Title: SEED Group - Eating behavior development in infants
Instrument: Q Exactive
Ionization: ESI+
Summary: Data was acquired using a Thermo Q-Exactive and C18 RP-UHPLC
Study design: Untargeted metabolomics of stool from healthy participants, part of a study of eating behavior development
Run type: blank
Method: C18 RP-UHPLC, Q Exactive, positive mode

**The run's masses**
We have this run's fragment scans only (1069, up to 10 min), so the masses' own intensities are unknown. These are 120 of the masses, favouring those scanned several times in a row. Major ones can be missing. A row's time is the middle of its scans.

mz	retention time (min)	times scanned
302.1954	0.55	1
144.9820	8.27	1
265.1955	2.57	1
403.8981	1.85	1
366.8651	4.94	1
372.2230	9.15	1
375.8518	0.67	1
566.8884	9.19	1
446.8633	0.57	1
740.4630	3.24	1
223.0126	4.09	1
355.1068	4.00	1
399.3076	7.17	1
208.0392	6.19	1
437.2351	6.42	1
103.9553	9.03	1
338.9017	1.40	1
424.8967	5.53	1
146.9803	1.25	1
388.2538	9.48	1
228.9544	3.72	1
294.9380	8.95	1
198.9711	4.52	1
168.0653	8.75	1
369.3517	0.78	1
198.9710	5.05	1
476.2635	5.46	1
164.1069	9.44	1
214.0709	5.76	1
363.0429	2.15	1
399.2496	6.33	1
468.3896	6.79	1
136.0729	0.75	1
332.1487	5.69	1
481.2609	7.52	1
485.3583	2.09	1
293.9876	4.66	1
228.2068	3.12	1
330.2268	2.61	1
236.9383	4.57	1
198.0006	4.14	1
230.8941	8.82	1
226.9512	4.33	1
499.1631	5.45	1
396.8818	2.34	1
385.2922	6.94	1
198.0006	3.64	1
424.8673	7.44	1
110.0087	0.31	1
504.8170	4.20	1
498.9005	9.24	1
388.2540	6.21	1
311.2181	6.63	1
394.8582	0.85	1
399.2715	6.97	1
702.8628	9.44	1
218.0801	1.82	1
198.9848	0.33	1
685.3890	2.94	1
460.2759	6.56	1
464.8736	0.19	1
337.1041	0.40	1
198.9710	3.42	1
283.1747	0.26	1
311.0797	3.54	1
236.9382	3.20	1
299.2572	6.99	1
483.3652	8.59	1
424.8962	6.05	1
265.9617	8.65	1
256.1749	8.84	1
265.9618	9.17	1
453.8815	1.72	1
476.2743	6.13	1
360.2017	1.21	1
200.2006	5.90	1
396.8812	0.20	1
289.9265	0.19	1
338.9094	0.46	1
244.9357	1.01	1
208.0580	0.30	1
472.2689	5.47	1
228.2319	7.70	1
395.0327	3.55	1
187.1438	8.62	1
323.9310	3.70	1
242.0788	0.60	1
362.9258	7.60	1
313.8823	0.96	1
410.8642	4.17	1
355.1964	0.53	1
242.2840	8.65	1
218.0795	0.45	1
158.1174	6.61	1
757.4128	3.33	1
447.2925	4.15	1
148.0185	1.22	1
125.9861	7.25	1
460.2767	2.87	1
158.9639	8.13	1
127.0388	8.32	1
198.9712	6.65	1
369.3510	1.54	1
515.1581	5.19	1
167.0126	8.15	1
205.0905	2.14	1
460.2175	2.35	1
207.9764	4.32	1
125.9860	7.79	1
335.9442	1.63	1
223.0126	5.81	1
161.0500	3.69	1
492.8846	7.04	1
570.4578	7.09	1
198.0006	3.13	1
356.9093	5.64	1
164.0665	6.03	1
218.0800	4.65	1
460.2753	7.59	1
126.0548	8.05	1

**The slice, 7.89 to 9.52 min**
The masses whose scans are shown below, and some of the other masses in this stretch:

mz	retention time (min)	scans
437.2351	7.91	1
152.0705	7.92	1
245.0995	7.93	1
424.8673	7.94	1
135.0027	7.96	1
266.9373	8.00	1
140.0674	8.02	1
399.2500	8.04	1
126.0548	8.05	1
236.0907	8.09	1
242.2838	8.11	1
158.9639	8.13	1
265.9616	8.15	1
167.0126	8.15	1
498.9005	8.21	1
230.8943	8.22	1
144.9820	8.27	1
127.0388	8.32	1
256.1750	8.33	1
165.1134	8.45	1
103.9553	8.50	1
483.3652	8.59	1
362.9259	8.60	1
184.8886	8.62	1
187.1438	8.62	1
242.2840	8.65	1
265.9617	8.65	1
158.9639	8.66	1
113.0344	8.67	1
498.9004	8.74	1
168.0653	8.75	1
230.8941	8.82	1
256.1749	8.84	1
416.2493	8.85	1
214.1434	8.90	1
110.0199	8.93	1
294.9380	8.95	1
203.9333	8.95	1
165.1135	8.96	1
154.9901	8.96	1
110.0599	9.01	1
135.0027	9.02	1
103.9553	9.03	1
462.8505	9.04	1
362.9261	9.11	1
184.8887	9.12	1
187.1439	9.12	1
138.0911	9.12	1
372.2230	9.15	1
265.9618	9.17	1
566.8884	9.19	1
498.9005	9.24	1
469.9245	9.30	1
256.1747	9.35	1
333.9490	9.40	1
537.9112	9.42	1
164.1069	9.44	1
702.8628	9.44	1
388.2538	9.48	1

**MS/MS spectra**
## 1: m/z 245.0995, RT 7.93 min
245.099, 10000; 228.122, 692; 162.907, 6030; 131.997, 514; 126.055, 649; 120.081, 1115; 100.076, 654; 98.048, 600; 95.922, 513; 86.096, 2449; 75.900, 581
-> Fragments with one fitting formula: 126.055 C6H8NO2+, 120.081 C8H10N+, 86.096 C5H12N+. Formula: undetermined. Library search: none.

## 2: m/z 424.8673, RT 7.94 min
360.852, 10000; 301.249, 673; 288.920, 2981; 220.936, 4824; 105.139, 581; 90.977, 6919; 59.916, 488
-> Likely inorganic or metal-containing ion.

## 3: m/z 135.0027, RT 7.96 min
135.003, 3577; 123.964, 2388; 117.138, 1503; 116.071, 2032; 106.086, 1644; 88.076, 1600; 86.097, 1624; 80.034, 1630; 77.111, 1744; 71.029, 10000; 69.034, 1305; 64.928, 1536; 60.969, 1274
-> Likely inorganic or metal-containing ion. A better scan would help confirm this.

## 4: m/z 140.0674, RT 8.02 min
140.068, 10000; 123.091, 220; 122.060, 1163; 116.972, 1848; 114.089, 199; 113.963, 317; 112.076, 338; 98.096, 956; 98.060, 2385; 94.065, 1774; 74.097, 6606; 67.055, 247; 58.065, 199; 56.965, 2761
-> Fragments with one fitting formula: 98.060 C5H8NO+. Formula: undetermined. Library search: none.

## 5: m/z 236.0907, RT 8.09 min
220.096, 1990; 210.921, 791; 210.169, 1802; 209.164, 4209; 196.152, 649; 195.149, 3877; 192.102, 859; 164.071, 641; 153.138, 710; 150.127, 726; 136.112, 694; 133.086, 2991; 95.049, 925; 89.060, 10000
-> Fragments with one fitting formula: 136.112 C9H14N+, 89.060 C4H9O2+. Formula: undetermined. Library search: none.

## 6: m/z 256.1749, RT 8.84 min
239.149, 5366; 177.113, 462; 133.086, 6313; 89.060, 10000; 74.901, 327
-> [M+NH4]+ of C10H22O6; probably pentaethylene glycol, OCCOCCOCCOCCOCCO or a near isomer. Likely class: Organooxygen compounds.
Fragment ions:
  89.060 = C4H9O2+
  133.086 = C6H13O3+
  177.113 = C8H17O4+
  239.149 = C10H23O6+
Candidates for C10H22O6 [M+NH4]+, with the chance of each:
  pentaethylene glycol, OCCOCCOCCOCCOCCO (46%)
  not listed (54%)

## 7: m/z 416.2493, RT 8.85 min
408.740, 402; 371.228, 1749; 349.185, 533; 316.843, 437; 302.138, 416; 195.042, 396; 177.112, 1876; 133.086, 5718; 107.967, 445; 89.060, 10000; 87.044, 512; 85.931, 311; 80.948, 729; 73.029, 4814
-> C17H38NO10+; most likely C17H34O10 as [M+NH4]+. No structure assigned. Likely class: Carboxylic acids and derivatives.
Fragment ions:
  73.029 = C3H5O2+
  87.044 = C4H7O2+
  89.060 = C4H9O2+
  133.086 = C6H13O3+
  177.112 = C8H17O4+
  349.185 = C16H29O8+
  371.228 = C16H35O9+
Candidates for C17H34O10 [M+NH4]+, with the chance of each:
  O=COCCOCCOCCOCCOCCOCCOCCOCCO (in silico) (21%)
  not listed (79%)

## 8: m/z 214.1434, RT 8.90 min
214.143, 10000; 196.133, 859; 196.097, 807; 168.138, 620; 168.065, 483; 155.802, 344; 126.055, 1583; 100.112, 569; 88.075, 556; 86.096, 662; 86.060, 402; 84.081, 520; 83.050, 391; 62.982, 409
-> C11H20NO3+; most likely C11H19NO3 as [M+H]+. No structure assigned.
Fragment ions:
  83.050 = C5H7O+
  84.081 = C5H10N+
  86.060 = C4H8NO+
  86.096 = C5H12N+
  88.075 = C4H10NO+
  100.112 = C6H14N+
  126.055 = C6H8NO2+
  168.138 = C10H18NO+
  196.133 = C11H18NO2+
  214.143 = C11H20NO3+ (precursor)
Candidates for C11H19NO3 [M+H]+, with the chance of each:
  4-methyl-2-[[(Z)-2-methylbut-2-enoyl]amino]pentanoic acid, CC=C(C)C(=O)NC(CC(C)C)C(=O)O (6%)
  CCC(C)CNC(=O)CC=CCC(=O)O (in silico) (5%)
  not listed (89%)

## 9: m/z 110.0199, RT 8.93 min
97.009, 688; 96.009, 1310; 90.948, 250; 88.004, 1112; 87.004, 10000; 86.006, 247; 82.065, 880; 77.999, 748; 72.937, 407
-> Likely inorganic or metal-containing ion.

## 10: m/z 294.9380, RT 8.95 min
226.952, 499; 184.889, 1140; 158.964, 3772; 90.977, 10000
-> Likely salt cluster ion.

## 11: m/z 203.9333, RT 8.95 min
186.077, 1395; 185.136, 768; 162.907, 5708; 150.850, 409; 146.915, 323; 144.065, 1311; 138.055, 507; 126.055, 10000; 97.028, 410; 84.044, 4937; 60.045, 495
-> Formula: undetermined. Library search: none.

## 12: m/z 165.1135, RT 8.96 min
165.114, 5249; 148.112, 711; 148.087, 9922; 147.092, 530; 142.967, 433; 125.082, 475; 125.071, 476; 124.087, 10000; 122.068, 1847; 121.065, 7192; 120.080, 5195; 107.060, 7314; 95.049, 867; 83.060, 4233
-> The ion is C8H13N4+.
Fragment ions:
  83.060 = C4H7N2+
  107.060 = C6H7N2+
  124.087 = C6H10N3+
  125.082 = C5H9N4+
  148.087 = C8H10N3+
  165.114 = C8H13N4+ (precursor)

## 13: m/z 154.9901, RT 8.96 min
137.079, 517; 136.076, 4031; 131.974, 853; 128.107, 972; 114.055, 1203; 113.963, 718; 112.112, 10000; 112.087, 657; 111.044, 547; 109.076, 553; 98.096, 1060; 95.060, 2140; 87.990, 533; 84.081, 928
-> Reads as iron adduct ion (FeC4H7N2O+). A better scan would help confirm this.

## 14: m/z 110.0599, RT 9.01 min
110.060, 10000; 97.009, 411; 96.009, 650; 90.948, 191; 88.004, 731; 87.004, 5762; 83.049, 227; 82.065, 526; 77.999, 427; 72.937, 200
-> The ion is C6H8NO+.

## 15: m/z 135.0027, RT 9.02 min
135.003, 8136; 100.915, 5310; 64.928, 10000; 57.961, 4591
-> Likely inorganic or metal-containing ion. A better scan would help confirm this.

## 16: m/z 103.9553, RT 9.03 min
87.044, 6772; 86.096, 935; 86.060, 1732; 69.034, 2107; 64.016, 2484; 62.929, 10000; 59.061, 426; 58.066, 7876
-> Formula: undetermined. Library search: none.

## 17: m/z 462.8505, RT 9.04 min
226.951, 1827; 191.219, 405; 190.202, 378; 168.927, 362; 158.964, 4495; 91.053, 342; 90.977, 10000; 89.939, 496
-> Reads as salt cluster ion (C4H8O10Cl2Na6K+).

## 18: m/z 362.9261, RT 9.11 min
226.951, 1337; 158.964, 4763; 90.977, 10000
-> Likely salt cluster ion.

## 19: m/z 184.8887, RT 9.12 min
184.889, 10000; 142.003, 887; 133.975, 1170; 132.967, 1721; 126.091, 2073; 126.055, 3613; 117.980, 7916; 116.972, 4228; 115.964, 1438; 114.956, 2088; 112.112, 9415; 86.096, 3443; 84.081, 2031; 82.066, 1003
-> Likely inorganic or metal-containing ion. A better scan would help confirm this.

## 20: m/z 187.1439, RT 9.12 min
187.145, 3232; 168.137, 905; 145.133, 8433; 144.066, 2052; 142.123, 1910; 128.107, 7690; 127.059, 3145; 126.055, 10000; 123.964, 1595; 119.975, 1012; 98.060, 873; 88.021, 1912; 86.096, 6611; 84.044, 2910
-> C9H19N2O2+; most likely C9H18N2O2 as [M+H]+. No structure assigned. Likely class: Carboxylic acids and derivatives.
Fragment ions:
  84.044 = C4H6NO+
  86.096 = C5H12N+
  98.060 = C5H8NO+
  128.107 = C7H14NO+
  142.123 = C8H16NO+
  145.133 = C7H17N2O+
  187.145 = C9H19N2O2+ (precursor)
Candidates for C9H18N2O2 [M+H]+, with the chance of each:
  N-(5-acetamidopentyl)acetamide, CC(=O)NCCCCCNC(C)=O (23%)
  not listed (77%)

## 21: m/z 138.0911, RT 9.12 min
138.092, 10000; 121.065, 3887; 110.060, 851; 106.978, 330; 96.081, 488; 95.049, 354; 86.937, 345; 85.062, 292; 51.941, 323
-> C8H12NO+; most likely C8H11NO as [M+H]+. No structure assigned.
Fragment ions:
  95.049 = C6H7O+
  96.081 = C6H10N+
  110.060 = C6H8NO+
  121.065 = C8H9O+
  138.092 = C8H12NO+ (precursor)
Candidates for C8H11NO [M+H]+, with the chance of each:
  m-Tyramine, NCCc1cccc(O)c1 (35%)
  Tyramine, NCCc1ccc(O)cc1 (9%)
  2-(1-aminoethenyl)cyclohexa-1,5-dien-1-ol, C=C(N)C1=C(O)C=CCC1 (6%)
  not listed (50%)

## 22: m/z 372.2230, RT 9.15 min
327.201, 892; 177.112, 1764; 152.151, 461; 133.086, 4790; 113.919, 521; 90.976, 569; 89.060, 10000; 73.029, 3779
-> C15H34NO9+; most likely C15H30O9 as [M+NH4]+. No structure assigned. Likely class: Carboxylic acids and derivatives.
Fragment ions:
  73.029 = C3H5O2+
  89.060 = C4H9O2+
  133.086 = C6H13O3+
  177.112 = C8H17O4+
  327.201 = C14H31O8+
Candidates for C15H30O9 [M+NH4]+, with the chance of each:
  O=COCCOCCOCCOCCOCCOCCOCCO (in silico) (22%)
  O=C(O)CCOCCOCCOCCOCCOCCOCCO (5%)
  not listed (73%)

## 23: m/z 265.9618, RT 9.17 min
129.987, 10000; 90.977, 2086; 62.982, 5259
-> Likely inorganic or metal-containing ion.

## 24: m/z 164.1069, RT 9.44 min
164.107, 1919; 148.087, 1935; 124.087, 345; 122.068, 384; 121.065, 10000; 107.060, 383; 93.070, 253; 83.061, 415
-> The ion is C10H14NO+.
Fragment ions:
  121.065 = C8H9O+
  164.107 = C10H14NO+ (precursor)

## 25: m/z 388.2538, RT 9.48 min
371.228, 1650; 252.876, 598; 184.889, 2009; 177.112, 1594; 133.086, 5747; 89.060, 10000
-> Best structure, with high confidence: Octaethylene glycol, OCCOCCOCCOCCOCCOCCOCCOCCO (C16H34O9, [M+NH4]+). Likely class: Organooxygen compounds.
Fragment ions:
  89.060 = C4H9O2+
  133.086 = C6H13O3+
  177.112 = C8H17O4+
  371.228 = C16H35O9+
Candidates for C16H34O9 [M+NH4]+, with the chance of each:
  Octaethylene glycol, OCCOCCOCCOCCOCCOCCOCCOCCO (91%)
  not listed (9%)

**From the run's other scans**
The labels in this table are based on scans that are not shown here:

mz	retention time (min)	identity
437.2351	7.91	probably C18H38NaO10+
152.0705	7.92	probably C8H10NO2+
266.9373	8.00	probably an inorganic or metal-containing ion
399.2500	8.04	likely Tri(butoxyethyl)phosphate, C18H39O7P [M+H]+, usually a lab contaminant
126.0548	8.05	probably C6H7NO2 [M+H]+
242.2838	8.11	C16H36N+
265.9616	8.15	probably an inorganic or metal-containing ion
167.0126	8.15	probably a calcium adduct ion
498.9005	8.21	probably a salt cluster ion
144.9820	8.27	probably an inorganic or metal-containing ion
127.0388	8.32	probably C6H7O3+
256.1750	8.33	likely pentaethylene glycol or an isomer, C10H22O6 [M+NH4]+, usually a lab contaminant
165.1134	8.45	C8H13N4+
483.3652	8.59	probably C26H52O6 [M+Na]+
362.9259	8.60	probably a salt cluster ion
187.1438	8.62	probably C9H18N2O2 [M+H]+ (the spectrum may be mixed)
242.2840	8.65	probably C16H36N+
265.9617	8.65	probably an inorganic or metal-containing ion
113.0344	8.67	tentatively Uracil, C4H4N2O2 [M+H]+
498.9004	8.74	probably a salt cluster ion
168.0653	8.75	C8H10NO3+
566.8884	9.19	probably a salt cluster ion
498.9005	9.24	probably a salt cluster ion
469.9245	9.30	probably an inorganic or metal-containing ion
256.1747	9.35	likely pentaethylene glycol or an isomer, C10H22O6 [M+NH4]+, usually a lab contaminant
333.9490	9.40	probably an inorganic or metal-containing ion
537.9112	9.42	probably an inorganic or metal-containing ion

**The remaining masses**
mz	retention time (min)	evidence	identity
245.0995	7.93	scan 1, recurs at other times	unassigned (perhaps background, or a peak's tail)
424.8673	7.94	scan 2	probably an inorganic or metal-containing ion
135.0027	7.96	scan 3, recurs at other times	probably an inorganic or metal-containing ion (perhaps background, or a peak's tail)
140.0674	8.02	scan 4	unassigned
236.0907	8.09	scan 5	unassigned
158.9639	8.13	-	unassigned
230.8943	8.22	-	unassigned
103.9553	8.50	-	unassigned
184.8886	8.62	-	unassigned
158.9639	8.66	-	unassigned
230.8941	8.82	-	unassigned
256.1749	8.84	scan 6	likely pentaethylene glycol or an isomer, C10H22O6 [M+NH4]+, usually a lab contaminant
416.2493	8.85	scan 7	probably C17H34O10 [M+NH4]+
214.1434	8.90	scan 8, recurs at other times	probably C11H19NO3 [M+H]+ (perhaps background, or a peak's tail)
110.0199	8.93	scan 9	probably an inorganic or metal-containing ion
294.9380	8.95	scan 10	probably a salt cluster ion
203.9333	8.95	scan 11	unassigned
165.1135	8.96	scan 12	C8H13N4+
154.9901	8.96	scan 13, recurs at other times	probably an iron adduct ion (perhaps background, or a peak's tail)
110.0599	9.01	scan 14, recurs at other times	probably C6H8NO+ (perhaps background, or a peak's tail)
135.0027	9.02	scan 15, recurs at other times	probably an inorganic or metal-containing ion (perhaps background, or a peak's tail)
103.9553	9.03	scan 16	unassigned
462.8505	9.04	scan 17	probably a salt cluster ion
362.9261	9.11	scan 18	probably a salt cluster ion
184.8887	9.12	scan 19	probably an inorganic or metal-containing ion
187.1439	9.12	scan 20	probably C9H18N2O2 [M+H]+
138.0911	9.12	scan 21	probably C8H11NO [M+H]+
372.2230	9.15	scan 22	probably C15H30O9 [M+NH4]+
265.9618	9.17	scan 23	probably an inorganic or metal-containing ion
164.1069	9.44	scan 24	C10H14NO+
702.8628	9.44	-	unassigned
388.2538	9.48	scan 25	Octaethylene glycol, C16H34O9 [M+NH4]+, usually a lab contaminant